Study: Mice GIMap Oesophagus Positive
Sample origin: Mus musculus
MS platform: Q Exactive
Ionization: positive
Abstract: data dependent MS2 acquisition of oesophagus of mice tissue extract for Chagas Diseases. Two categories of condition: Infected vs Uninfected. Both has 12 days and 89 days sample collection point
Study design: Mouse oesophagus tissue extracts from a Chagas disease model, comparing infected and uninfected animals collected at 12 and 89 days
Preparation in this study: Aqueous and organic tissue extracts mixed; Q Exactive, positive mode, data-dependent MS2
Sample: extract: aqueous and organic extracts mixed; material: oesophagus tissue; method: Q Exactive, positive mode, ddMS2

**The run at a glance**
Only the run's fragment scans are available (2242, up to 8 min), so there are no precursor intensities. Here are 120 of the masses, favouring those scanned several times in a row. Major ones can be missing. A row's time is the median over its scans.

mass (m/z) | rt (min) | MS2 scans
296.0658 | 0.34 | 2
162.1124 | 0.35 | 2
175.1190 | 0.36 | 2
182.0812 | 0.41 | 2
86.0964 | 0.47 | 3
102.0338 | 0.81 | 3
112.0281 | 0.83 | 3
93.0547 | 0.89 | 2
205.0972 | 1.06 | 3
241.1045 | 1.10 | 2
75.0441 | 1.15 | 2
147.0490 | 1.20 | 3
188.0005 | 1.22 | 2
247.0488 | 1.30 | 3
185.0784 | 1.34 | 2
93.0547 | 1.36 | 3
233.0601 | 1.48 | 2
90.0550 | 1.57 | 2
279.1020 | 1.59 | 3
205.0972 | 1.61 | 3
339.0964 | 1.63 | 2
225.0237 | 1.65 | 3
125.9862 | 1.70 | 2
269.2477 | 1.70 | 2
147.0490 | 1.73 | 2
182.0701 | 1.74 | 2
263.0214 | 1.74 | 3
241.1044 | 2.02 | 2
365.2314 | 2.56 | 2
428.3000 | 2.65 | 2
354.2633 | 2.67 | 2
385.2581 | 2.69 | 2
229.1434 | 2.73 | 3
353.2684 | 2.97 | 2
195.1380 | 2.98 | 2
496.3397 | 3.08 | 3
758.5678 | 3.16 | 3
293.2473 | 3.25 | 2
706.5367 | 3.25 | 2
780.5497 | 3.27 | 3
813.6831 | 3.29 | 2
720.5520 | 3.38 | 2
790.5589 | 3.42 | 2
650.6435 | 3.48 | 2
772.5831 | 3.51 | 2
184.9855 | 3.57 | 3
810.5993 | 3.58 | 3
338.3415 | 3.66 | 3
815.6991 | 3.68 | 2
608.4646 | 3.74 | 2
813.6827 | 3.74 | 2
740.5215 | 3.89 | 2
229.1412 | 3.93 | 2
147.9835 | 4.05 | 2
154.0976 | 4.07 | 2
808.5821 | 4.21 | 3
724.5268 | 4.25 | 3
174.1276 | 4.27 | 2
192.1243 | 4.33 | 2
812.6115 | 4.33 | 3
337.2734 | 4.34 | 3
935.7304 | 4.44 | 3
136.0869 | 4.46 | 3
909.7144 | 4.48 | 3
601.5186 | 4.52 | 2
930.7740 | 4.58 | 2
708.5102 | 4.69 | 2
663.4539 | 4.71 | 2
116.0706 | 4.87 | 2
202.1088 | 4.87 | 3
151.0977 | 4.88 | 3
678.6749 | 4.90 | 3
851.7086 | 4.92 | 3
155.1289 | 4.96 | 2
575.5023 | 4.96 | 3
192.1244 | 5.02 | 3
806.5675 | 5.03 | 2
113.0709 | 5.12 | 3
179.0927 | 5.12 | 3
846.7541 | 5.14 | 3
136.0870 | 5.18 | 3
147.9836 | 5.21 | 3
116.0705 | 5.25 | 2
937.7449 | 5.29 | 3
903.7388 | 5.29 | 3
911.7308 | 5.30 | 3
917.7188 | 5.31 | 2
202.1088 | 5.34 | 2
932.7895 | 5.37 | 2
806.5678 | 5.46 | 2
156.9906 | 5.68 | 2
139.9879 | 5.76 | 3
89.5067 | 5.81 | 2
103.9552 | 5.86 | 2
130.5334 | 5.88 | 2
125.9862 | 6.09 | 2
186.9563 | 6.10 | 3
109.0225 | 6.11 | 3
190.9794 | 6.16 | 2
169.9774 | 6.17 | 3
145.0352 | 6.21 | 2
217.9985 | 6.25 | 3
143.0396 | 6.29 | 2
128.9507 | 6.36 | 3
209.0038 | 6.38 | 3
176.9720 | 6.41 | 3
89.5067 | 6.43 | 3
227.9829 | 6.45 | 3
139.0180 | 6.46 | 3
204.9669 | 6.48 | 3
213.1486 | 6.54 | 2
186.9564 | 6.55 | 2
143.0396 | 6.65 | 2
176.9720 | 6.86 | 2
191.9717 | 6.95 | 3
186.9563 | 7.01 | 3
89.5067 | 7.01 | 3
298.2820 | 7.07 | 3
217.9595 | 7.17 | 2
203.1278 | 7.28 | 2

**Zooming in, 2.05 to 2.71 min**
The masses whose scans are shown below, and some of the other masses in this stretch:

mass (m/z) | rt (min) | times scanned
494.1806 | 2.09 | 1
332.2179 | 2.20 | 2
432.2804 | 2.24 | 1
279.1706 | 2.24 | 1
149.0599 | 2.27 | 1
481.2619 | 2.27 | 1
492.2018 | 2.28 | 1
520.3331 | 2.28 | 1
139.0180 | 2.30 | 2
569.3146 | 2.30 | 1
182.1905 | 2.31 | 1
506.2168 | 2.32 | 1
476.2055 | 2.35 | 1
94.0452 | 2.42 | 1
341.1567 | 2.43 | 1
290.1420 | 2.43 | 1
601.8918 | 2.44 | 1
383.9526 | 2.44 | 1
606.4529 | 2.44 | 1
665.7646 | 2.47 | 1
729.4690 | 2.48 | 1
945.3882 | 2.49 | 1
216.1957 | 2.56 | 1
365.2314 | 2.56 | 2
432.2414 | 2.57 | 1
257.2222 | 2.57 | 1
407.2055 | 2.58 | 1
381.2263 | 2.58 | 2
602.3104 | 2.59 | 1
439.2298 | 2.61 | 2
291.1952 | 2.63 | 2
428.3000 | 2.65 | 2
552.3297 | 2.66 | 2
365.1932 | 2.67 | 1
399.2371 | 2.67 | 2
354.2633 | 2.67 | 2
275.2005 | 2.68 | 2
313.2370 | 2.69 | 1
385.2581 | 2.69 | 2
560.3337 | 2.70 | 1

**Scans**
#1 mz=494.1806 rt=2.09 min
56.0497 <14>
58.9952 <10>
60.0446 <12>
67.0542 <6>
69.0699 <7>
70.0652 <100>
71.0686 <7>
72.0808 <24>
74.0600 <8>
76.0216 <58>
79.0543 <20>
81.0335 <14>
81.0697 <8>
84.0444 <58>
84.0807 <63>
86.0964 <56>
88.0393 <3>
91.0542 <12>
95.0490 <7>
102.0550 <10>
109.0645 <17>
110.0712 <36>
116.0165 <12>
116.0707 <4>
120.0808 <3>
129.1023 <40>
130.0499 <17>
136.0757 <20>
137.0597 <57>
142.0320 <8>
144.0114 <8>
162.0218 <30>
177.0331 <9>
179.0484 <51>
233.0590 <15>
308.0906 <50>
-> Fragments with one fitting formula: 136.0757 C8H10NO+, 130.0499 C5H8NO3+, 129.1023 C6H13N2O+, 110.0712 C5H8N3+, 109.0645 C7H9O+, 102.0550 C4H8NO2+, 95.0490 C6H7O+, 91.0542 C7H7+, 86.0964 C5H12N+, 84.0807 C5H10N+, 84.0444 C4H6NO+, 81.0697 C6H9+, 81.0335 C5H5O+, 79.0543 C6H7+, 74.0600 C3H8NO+, 72.0808 C4H10N+, 70.0652 C4H8N+, 69.0699 C5H9+, 67.0542 C5H7+, 60.0446 C2H6NO+, 56.0497 C3H6N+. Candidate ion formulas, none certain: C19H32N3O10S+, score 0.25.

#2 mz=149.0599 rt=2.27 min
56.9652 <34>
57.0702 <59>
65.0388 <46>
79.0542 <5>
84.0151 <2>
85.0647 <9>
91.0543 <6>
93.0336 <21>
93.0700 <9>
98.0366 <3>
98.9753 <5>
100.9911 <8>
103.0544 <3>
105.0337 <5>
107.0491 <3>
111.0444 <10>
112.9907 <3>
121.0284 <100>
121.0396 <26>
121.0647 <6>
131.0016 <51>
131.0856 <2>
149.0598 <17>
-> Ion formula probably C9H9O2+. This spectrum alone may not be enough to confirm it. (p = 0.84).
Peak assignments:
- 149.0598 = C9H9O2+ precursor
- 121.0647 = C8H9O+ (CO lost)
- 121.0284 = C7H5O2+ (C2H4 lost)
- 111.0444 = C6H7O2+ (C3H2 lost)
- 105.0337 = C7H5O+ (C2H4O lost)
- 93.0700 = C7H9+ (C2O2 lost)
- 93.0336 = C6H5O+ (C3H4O lost)
- 91.0543 = C7H7+ (C2H2O2 lost)
- 79.0542 = C6H7+ (C3H2O2 lost)
- 65.0388 = C5H5+ (C4H4O2 lost)
Structure candidates for C9H10O3 [M+H-H2O]+, most likely first:
- Ethyl salicylate, CCOC(=O)c1ccccc1O, p=0.26
- none of these, p=0.74

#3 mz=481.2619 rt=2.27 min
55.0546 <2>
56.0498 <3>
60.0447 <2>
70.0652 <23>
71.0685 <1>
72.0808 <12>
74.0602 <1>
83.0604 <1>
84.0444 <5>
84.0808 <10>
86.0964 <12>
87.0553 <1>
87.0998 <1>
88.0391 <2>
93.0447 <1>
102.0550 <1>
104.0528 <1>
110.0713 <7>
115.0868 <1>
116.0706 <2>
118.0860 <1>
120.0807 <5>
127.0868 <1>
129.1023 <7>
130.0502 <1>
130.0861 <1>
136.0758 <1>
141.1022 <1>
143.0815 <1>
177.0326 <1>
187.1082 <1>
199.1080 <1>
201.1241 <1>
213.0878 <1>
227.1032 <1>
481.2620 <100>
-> Fragments with one fitting formula: 129.1023 C6H13N2O+, 120.0807 C8H10N+, 116.0706 C5H10NO2+, 110.0713 C5H8N3+, 102.0550 C4H8NO2+, 88.0391 C3H6NO2+, 87.0553 C3H7N2O+, 86.0964 C5H12N+, 84.0808 C5H10N+, 84.0444 C4H6NO+, 72.0808 C4H10N+, 70.0652 C4H8N+, 60.0447 C2H6NO+, 56.0498 C3H6N+, 55.0546 C4H7+. Candidate ion formulas, none certain: C18H37N6O9+, score 0.08.

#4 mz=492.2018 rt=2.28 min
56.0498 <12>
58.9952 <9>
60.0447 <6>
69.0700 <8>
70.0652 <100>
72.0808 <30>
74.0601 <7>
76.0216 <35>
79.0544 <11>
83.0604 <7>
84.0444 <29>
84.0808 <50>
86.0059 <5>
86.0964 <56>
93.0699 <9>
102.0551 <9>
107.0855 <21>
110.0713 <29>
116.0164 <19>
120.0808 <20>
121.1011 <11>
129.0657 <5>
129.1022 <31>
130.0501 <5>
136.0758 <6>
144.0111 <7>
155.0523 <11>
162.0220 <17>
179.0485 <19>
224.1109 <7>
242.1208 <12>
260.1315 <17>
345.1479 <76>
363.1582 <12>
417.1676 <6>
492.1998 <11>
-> Precursor loses C5H7NO3 to 363.1582. Fragments with one fitting formula: 136.0758 C8H10NO+, 130.0501 C5H8NO3+, 129.1022 C6H13N2O+, 129.0657 C5H9N2O2+, 121.1011 C9H13+, 120.0808 C8H10N+, 110.0713 C5H8N3+, 107.0855 C8H11+, 102.0551 C4H8NO2+, 93.0699 C7H9+, 86.0964 C5H12N+, 84.0808 C5H10N+, 84.0444 C4H6NO+, 83.0604 C4H7N2+, 79.0544 C6H7+, 74.0601 C3H8NO+, 72.0808 C4H10N+, 70.0652 C4H8N+, 69.0700 C5H9+, 60.0447 C2H6NO+, 56.0498 C3H6N+.

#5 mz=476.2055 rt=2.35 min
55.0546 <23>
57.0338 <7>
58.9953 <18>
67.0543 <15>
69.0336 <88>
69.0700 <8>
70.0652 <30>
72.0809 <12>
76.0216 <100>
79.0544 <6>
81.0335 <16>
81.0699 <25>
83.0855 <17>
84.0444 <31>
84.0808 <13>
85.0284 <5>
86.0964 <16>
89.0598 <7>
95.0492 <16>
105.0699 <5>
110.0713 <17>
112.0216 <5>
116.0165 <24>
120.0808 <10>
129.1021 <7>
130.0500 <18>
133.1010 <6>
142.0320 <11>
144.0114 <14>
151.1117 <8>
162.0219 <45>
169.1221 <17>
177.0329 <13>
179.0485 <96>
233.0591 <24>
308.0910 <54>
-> Ion formula probably C20H34N3O8S+. (p = 0.69).
Peak assignments:
- 308.0910 = C10H18N3O6S+
- 169.1221 = C10H17O2+
- 162.0219 = C5H8NO3S+
- 151.1117 = C10H15O+
- 144.0114 = C5H6NO2S+
- 142.0320 = C6H8NOS+
- 133.1010 = C10H13+
- 130.0500 = C5H8NO3+
- 129.1021 = C6H13N2O+
- 120.0808 = C8H10N+
- 116.0165 = C4H6NOS+
- 112.0216 = C5H6NS+
- 110.0713 = C5H8N3+
- 105.0699 = C8H9+
- 95.0492 = C6H7O+
- 89.0598 = C4H9O2+
- 86.0964 = C5H12N+
- 85.0284 = C4H5O2+
- 84.0808 = C5H10N+
- 84.0444 = C4H6NO+
- 83.0855 = C6H11+
- 81.0699 = C6H9+
- 81.0335 = C5H5O+
- 79.0544 = C6H7+
- 76.0216 = C2H6NS+
- 72.0809 = C4H10N+
- 70.0652 = C4H8N+
- 69.0700 = C5H9+
- 69.0336 = C4H5O+
- 67.0543 = C5H7+
- 58.9953 = C2H3S+
- 57.0338 = C3H5O+
- 55.0546 = C4H7+
Structure candidates for C20H33N3O8S [M+H]+, most likely first:
- CCCCCC1OC1C(CC=O)SCC(NC(=O)CCC(N)C(=O)O)C(=O)NCC(=O)O (in silico), p=0.07
- CCCCCC(O)C(C=CC=O)SCC(NC(=O)CCC(N)C(=O)O)C(=O)NCC(=O)O (in silico), p=0.04
- none of these, p=0.89

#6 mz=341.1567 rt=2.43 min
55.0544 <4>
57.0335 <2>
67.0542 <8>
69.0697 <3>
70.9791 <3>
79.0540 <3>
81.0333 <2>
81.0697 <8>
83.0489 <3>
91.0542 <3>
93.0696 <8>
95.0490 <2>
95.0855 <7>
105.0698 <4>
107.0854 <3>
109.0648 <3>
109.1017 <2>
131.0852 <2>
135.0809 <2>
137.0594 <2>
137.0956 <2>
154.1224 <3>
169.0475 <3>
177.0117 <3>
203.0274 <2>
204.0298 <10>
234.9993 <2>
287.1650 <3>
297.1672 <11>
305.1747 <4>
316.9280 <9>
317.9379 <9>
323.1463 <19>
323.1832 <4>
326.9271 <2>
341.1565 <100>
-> Ion formula probably C15H26NaO7+. (p = 0.60).
Peak assignments:
- 341.1565 = C15H26NaO7+ precursor
- 323.1463 = C15H24NaO6+ (H2O lost)
- 297.1672 = C14H26NaO5+ (CO2 lost)
- 169.0475 = C6H10NaO4+
- 137.0956 = C9H13O+
- 137.0594 = C8H9O2+
- 135.0809 = C9H11O+
- 131.0852 = C10H11+
- 109.1017 = C8H13+
- 109.0648 = C7H9O+
- 107.0854 = C8H11+
- 105.0698 = C8H9+
- 95.0855 = C7H11+
- 95.0490 = C6H7O+
- 93.0696 = C7H9+
- 91.0542 = C7H7+
- 83.0489 = C5H7O+
- 81.0697 = C6H9+
- 81.0333 = C5H5O+
- 79.0540 = C6H7+
- 69.0697 = C5H9+
- 67.0542 = C5H7+
- 57.0335 = C3H5O+
- 55.0544 = C4H7+

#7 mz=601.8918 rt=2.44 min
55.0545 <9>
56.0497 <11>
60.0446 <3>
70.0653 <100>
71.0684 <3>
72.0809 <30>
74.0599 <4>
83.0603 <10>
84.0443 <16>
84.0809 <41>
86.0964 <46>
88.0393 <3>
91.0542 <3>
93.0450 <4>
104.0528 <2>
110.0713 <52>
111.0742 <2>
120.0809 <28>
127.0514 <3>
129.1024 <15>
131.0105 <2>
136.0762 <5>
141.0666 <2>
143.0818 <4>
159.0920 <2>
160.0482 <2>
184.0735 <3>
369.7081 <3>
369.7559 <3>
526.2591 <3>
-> Fragments with one fitting formula: 129.1024 C6H13N2O+, 120.0809 C8H10N+, 110.0713 C5H8N3+, 86.0964 C5H12N+, 84.0809 C5H10N+, 84.0443 C4H6NO+, 83.0603 C4H7N2+, 72.0809 C4H10N+, 70.0653 C4H8N+, 56.0497 C3H6N+, 55.0545 C4H7+.

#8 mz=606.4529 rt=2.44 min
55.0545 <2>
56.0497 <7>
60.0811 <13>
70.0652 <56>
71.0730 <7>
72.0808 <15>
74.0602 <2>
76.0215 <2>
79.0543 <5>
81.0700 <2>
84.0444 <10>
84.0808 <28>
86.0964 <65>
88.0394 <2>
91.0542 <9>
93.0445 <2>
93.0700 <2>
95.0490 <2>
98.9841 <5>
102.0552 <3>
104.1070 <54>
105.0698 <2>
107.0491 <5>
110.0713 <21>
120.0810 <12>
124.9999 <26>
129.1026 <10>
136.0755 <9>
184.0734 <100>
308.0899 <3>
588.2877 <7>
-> Fragments with one fitting formula: 136.0755 C8H10NO+, 129.1026 C6H13N2O+, 120.0810 C8H10N+, 110.0713 C5H8N3+, 104.1070 C5H14NO+, 91.0542 C7H7+, 86.0964 C5H12N+, 84.0808 C5H10N+, 84.0444 C4H6NO+, 72.0808 C4H10N+, 70.0652 C4H8N+, 60.0811 C3H10N+, 56.0497 C3H6N+.

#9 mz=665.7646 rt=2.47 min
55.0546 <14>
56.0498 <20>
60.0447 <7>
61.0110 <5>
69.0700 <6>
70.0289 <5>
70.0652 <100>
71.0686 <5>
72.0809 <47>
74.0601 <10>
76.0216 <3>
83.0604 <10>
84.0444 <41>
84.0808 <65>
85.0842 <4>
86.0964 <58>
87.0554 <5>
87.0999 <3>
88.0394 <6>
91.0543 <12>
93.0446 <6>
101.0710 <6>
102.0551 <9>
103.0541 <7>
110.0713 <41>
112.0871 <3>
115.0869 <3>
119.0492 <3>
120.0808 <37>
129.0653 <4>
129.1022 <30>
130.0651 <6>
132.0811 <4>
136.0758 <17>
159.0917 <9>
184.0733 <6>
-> Fragments with one fitting formula: 159.0917 C10H11N2+, 136.0758 C8H10NO+, 130.0651 C9H8N+, 129.1022 C6H13N2O+, 120.0808 C8H10N+, 110.0713 C5H8N3+, 103.0541 C8H7+, 102.0551 C4H8NO2+, 101.0710 C4H9N2O+, 93.0446 C5H5N2+, 91.0543 C7H7+, 88.0394 C3H6NO2+, 87.0554 C3H7N2O+, 86.0964 C5H12N+, 84.0808 C5H10N+, 84.0444 C4H6NO+, 83.0604 C4H7N2+, 74.0601 C3H8NO+, 72.0809 C4H10N+, 70.0652 C4H8N+, 69.0700 C5H9+, 60.0447 C2H6NO+, 56.0498 C3H6N+, 55.0546 C4H7+.

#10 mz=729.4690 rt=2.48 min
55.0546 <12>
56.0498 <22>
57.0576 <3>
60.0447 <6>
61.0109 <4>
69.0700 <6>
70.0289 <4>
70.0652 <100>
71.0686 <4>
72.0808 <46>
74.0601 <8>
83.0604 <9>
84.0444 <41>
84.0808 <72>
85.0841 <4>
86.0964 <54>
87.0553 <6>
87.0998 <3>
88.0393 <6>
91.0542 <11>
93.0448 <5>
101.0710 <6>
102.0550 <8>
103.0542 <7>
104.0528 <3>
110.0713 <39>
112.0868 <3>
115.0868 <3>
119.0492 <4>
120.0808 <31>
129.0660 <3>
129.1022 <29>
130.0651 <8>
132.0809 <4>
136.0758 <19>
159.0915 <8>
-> Fragments with one fitting formula: 159.0915 C10H11N2+, 136.0758 C8H10NO+, 130.0651 C9H8N+, 129.1022 C6H13N2O+, 120.0808 C8H10N+, 110.0713 C5H8N3+, 103.0542 C8H7+, 102.0550 C4H8NO2+, 101.0710 C4H9N2O+, 93.0448 C5H5N2+, 91.0542 C7H7+, 88.0393 C3H6NO2+, 87.0553 C3H7N2O+, 86.0964 C5H12N+, 84.0808 C5H10N+, 84.0444 C4H6NO+, 83.0604 C4H7N2+, 74.0601 C3H8NO+, 72.0808 C4H10N+, 70.0652 C4H8N+, 69.0700 C5H9+, 60.0447 C2H6NO+, 56.0498 C3H6N+, 55.0546 C4H7+. Candidate ion formulas, none certain: C41H65N2O9+, score 0.18.

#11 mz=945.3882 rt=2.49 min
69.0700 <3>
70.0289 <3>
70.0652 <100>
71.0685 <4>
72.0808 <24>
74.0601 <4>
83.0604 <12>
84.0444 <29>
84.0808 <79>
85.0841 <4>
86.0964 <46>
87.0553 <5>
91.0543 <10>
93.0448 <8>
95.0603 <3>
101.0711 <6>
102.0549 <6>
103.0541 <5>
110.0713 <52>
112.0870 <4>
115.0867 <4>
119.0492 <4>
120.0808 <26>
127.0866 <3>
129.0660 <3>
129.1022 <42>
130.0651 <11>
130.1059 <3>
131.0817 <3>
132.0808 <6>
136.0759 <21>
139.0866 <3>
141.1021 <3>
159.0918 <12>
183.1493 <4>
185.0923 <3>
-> Fragments with one fitting formula: 159.0918 C10H11N2+, 136.0759 C8H10NO+, 132.0808 C9H10N+, 130.0651 C9H8N+, 129.1022 C6H13N2O+, 120.0808 C8H10N+, 110.0713 C5H8N3+, 102.0549 C4H8NO2+, 101.0711 C4H9N2O+, 93.0448 C5H5N2+, 91.0543 C7H7+, 86.0964 C5H12N+, 84.0808 C5H10N+, 84.0444 C4H6NO+, 83.0604 C4H7N2+, 72.0808 C4H10N+, 70.0652 C4H8N+.

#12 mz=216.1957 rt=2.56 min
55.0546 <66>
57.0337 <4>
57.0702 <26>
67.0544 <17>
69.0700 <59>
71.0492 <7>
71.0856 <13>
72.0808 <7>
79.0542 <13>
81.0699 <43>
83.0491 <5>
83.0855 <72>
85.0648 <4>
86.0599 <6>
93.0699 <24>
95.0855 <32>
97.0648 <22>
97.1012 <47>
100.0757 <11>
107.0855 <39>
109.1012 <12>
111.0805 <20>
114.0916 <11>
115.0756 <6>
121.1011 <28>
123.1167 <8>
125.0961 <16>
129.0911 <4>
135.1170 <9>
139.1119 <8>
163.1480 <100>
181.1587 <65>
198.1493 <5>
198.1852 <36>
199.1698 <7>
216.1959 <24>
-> Ion formula C12H26NO2+; adduct and structure open. (p = 1.00). Class: Fatty Acyls.
Peak assignments:
- 216.1959 = C12H26NO2+ precursor
- 199.1698 = C12H23O2+ (NH3 lost)
- 198.1852 = C12H24NO+ (H2O lost)
- 181.1587 = C12H21O+ (H2O + NH3 lost)
- 163.1480 = C12H19+ (2 H2O + NH3 lost)
- 139.1119 = C9H15O+
- 135.1170 = C10H15+
- 129.0911 = C7H13O2+ (C5H13N lost)
- 123.1167 = C9H15+
- 121.1011 = C9H13+
- 115.0756 = C6H11O2+
- 114.0916 = C6H12NO+
- 111.0805 = C7H11O+
- 109.1012 = C8H13+
- 107.0855 = C8H11+
- 100.0757 = C5H10NO+
- 97.1012 = C7H13+
- 97.0648 = C6H9O+
- 95.0855 = C7H11+
- 93.0699 = C7H9+
- 86.0599 = C4H8NO+
- 85.0648 = C5H9O+
- 83.0855 = C6H11+
- 83.0491 = C5H7O+
- 81.0699 = C6H9+
- 79.0542 = C6H7+
- 72.0808 = C4H10N+
- 71.0856 = C5H11+
- 71.0492 = C4H7O+
- 69.0700 = C5H9+
- 67.0544 = C5H7+
- 57.0702 = C4H9+
- 57.0337 = C3H5O+
- 55.0546 = C4H7+

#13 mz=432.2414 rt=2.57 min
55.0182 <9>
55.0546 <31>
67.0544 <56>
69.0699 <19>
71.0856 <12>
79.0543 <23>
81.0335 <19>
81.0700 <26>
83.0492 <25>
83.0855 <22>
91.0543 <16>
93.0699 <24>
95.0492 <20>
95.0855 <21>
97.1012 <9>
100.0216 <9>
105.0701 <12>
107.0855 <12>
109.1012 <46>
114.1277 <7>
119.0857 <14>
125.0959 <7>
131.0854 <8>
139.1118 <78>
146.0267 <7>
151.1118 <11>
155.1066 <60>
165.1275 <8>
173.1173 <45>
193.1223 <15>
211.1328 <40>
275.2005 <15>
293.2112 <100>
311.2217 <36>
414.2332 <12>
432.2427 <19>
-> Best formula C21H37NO6S as [M+H]+; not identified further.
Peak assignments:
- 432.2427 = C21H38NO6S+ precursor
- 311.2217 = C18H31O4+
- 293.2112 = C18H29O3+
- 275.2005 = C18H27O2+
- 211.1328 = C12H19O3+
- 193.1223 = C12H17O2+
- 173.1173 = C9H17O3+
- 165.1275 = C11H17O+
- 155.1066 = C9H15O2+
- 151.1118 = C10H15O+
- 146.0267 = C5H8NO2S+
- 139.1118 = C9H15O+
- 131.0854 = C10H11+
- 125.0959 = C8H13O+
- 119.0857 = C9H11+
- 114.1277 = C7H16N+
- 109.1012 = C8H13+
- 107.0855 = C8H11+
- 105.0701 = C8H9+
- 100.0216 = C4H6NS+
- 97.1012 = C7H13+
- 95.0855 = C7H11+
- 95.0492 = C6H7O+
- 93.0699 = C7H9+
- 91.0543 = C7H7+
- 83.0855 = C6H11+
- 83.0492 = C5H7O+
- 81.0700 = C6H9+
- 81.0335 = C5H5O+
- 79.0543 = C6H7+
- 71.0856 = C5H11+
- 69.0699 = C5H9+
- 67.0544 = C5H7+
- 55.0546 = C4H7+
- 55.0182 = C3H3O+

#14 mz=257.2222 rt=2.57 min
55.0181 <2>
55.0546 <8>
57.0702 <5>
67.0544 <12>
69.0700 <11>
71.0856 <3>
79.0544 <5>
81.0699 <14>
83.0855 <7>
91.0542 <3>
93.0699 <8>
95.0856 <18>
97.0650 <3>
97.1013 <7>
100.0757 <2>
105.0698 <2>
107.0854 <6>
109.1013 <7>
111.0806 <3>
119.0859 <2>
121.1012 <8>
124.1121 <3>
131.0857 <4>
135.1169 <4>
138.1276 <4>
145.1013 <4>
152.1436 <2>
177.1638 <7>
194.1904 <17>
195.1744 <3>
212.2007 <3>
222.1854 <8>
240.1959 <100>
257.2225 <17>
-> Ion C14H29N2O2+, likely [M+H]+ of C14H28N2O2; structure open. (p = 0.77). Class: Fatty Acyls.
Peak assignments:
- 257.2225 = C14H29N2O2+ precursor
- 240.1959 = C14H26NO2+ (NH3 lost)
- 222.1854 = C14H24NO+ (H2O + NH3 lost)
- 194.1904 = C13H24N+ (CH5NO2 lost)
- 177.1638 = C13H21+
- 138.1276 = C9H16N+
- 135.1169 = C10H15+
- 121.1012 = C9H13+
- 109.1013 = C8H13+
- 107.0854 = C8H11+
- 97.1013 = C7H13+
- 95.0856 = C7H11+
- 93.0699 = C7H9+
- 83.0855 = C6H11+
- 81.0699 = C6H9+
- 79.0544 = C6H7+
- 69.0700 = C5H9+
- 67.0544 = C5H7+
- 57.0702 = C4H9+
- 55.0546 = C4H7+
Structure candidates, most likely first:
- tetradecanediamide, NC(=O)CCCCCCCCCCCCC(N)=O as [M+H]+, p=0.44
- 13-cyanotridecanoic acid, N#CCCCCCCCCCCCCC(=O)O as [M+NH4]+, p=0.07
- none of these, p=0.49

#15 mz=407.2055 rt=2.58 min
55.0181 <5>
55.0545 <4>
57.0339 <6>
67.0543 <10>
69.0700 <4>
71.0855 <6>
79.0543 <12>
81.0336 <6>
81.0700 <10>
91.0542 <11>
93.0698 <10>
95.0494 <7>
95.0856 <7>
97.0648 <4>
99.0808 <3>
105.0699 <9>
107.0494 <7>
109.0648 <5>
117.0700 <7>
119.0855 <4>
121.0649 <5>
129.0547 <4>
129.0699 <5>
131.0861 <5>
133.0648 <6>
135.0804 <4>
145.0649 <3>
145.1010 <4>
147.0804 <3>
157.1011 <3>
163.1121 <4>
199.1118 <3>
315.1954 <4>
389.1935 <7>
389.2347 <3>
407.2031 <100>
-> Level 4: C20H32O7 | [M+Na]+.
Peak assignments:
- 407.2031 = C20H32NaO7+ precursor
- 389.1935 = C20H30NaO6+ (H2O lost)
- 315.1954 = C20H27O3+
- 199.1118 = C14H15O+
- 163.1121 = C11H15O+
- 157.1011 = C12H13+
- 147.0804 = C10H11O+
- 145.1010 = C11H13+
- 145.0649 = C10H9O+
- 135.0804 = C9H11O+
- 133.0648 = C9H9O+
- 131.0861 = C10H11+
- 129.0699 = C10H9+
- 129.0547 = C6H9O3+
- 121.0649 = C8H9O+
- 119.0855 = C9H11+
- 117.0700 = C9H9+
- 109.0648 = C7H9O+
- 107.0494 = C7H7O+
- 105.0699 = C8H9+
- 99.0808 = C6H11O+
- 97.0648 = C6H9O+
- 95.0856 = C7H11+
- 95.0494 = C6H7O+
- 93.0698 = C7H9+
- 91.0542 = C7H7+
- 81.0700 = C6H9+
- 81.0336 = C5H5O+
- 79.0543 = C6H7+
- 71.0855 = C5H11+
- 69.0700 = C5H9+
- 67.0543 = C5H7+
- 57.0339 = C3H5O+
- 55.0545 = C4H7+
- 55.0181 = C3H3O+

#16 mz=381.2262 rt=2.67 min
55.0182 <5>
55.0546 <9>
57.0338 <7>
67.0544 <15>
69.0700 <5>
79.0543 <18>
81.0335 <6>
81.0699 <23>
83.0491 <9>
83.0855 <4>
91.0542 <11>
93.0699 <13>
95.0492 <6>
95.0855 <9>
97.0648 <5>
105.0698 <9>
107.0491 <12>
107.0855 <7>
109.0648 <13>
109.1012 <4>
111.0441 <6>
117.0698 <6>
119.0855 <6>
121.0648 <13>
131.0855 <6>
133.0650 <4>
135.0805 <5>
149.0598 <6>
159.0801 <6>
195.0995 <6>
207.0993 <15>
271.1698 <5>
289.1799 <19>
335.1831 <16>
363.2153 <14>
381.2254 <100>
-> Ion formula probably C21H33O6+. (p = 0.78).
Peak assignments:
- 381.2254 = C21H33O6+ precursor
- 289.1799 = C18H25O3+ (C3H8O3 lost)
- 271.1698 = C18H23O2+
- 159.0801 = C11H11O+
- 149.0598 = C9H9O2+
- 135.0805 = C9H11O+
- 133.0650 = C9H9O+
- 131.0855 = C10H11+
- 121.0648 = C8H9O+
- 119.0855 = C9H11+
- 117.0698 = C9H9+
- 111.0441 = C6H7O2+
- 109.1012 = C8H13+
- 109.0648 = C7H9O+
- 107.0855 = C8H11+
- 107.0491 = C7H7O+
- 105.0698 = C8H9+
- 97.0648 = C6H9O+
- 95.0855 = C7H11+
- 95.0492 = C6H7O+
- 93.0699 = C7H9+
- 91.0542 = C7H7+
- 83.0855 = C6H11+
- 83.0491 = C5H7O+
- 81.0699 = C6H9+
- 81.0335 = C5H5O+
- 79.0543 = C6H7+
- 69.0700 = C5H9+
- 67.0544 = C5H7+
- 57.0338 = C3H5O+
- 55.0546 = C4H7+
- 55.0182 = C3H3O+

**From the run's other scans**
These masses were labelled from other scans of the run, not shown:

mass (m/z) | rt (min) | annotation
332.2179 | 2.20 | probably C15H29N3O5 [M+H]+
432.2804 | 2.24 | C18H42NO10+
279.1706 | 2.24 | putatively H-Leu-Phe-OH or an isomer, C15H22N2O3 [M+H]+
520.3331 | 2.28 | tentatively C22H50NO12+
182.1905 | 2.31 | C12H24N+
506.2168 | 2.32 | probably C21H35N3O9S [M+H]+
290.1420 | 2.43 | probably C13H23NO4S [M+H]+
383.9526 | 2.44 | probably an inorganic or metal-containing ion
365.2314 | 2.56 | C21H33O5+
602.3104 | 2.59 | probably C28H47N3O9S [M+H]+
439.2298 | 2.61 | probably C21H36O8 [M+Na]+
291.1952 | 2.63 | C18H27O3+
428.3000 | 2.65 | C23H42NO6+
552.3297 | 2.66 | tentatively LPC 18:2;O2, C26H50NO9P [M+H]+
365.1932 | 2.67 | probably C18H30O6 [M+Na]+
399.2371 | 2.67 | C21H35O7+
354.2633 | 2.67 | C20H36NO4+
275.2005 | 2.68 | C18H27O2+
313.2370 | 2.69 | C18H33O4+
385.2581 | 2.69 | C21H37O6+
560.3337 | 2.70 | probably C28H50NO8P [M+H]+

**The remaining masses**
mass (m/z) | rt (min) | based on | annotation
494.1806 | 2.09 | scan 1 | unknown
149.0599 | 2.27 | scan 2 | tentatively C9H9O2+
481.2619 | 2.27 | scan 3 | unknown
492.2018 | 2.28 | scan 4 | unknown
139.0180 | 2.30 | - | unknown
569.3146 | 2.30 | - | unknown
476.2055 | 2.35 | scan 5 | tentatively C20H34N3O8S+
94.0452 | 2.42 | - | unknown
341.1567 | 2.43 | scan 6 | tentatively C15H26NaO7+
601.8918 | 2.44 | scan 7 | unknown
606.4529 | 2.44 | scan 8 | unknown
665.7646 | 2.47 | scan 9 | unknown
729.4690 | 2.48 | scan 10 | unknown
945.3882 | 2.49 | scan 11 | unknown
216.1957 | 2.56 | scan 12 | C12H26NO2+
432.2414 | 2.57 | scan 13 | probably C21H37NO6S [M+H]+
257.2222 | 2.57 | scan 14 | probably C14H28N2O2 [M+H]+
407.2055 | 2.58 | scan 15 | probably C20H32O7 [M+Na]+
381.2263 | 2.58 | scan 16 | tentatively C21H33O6+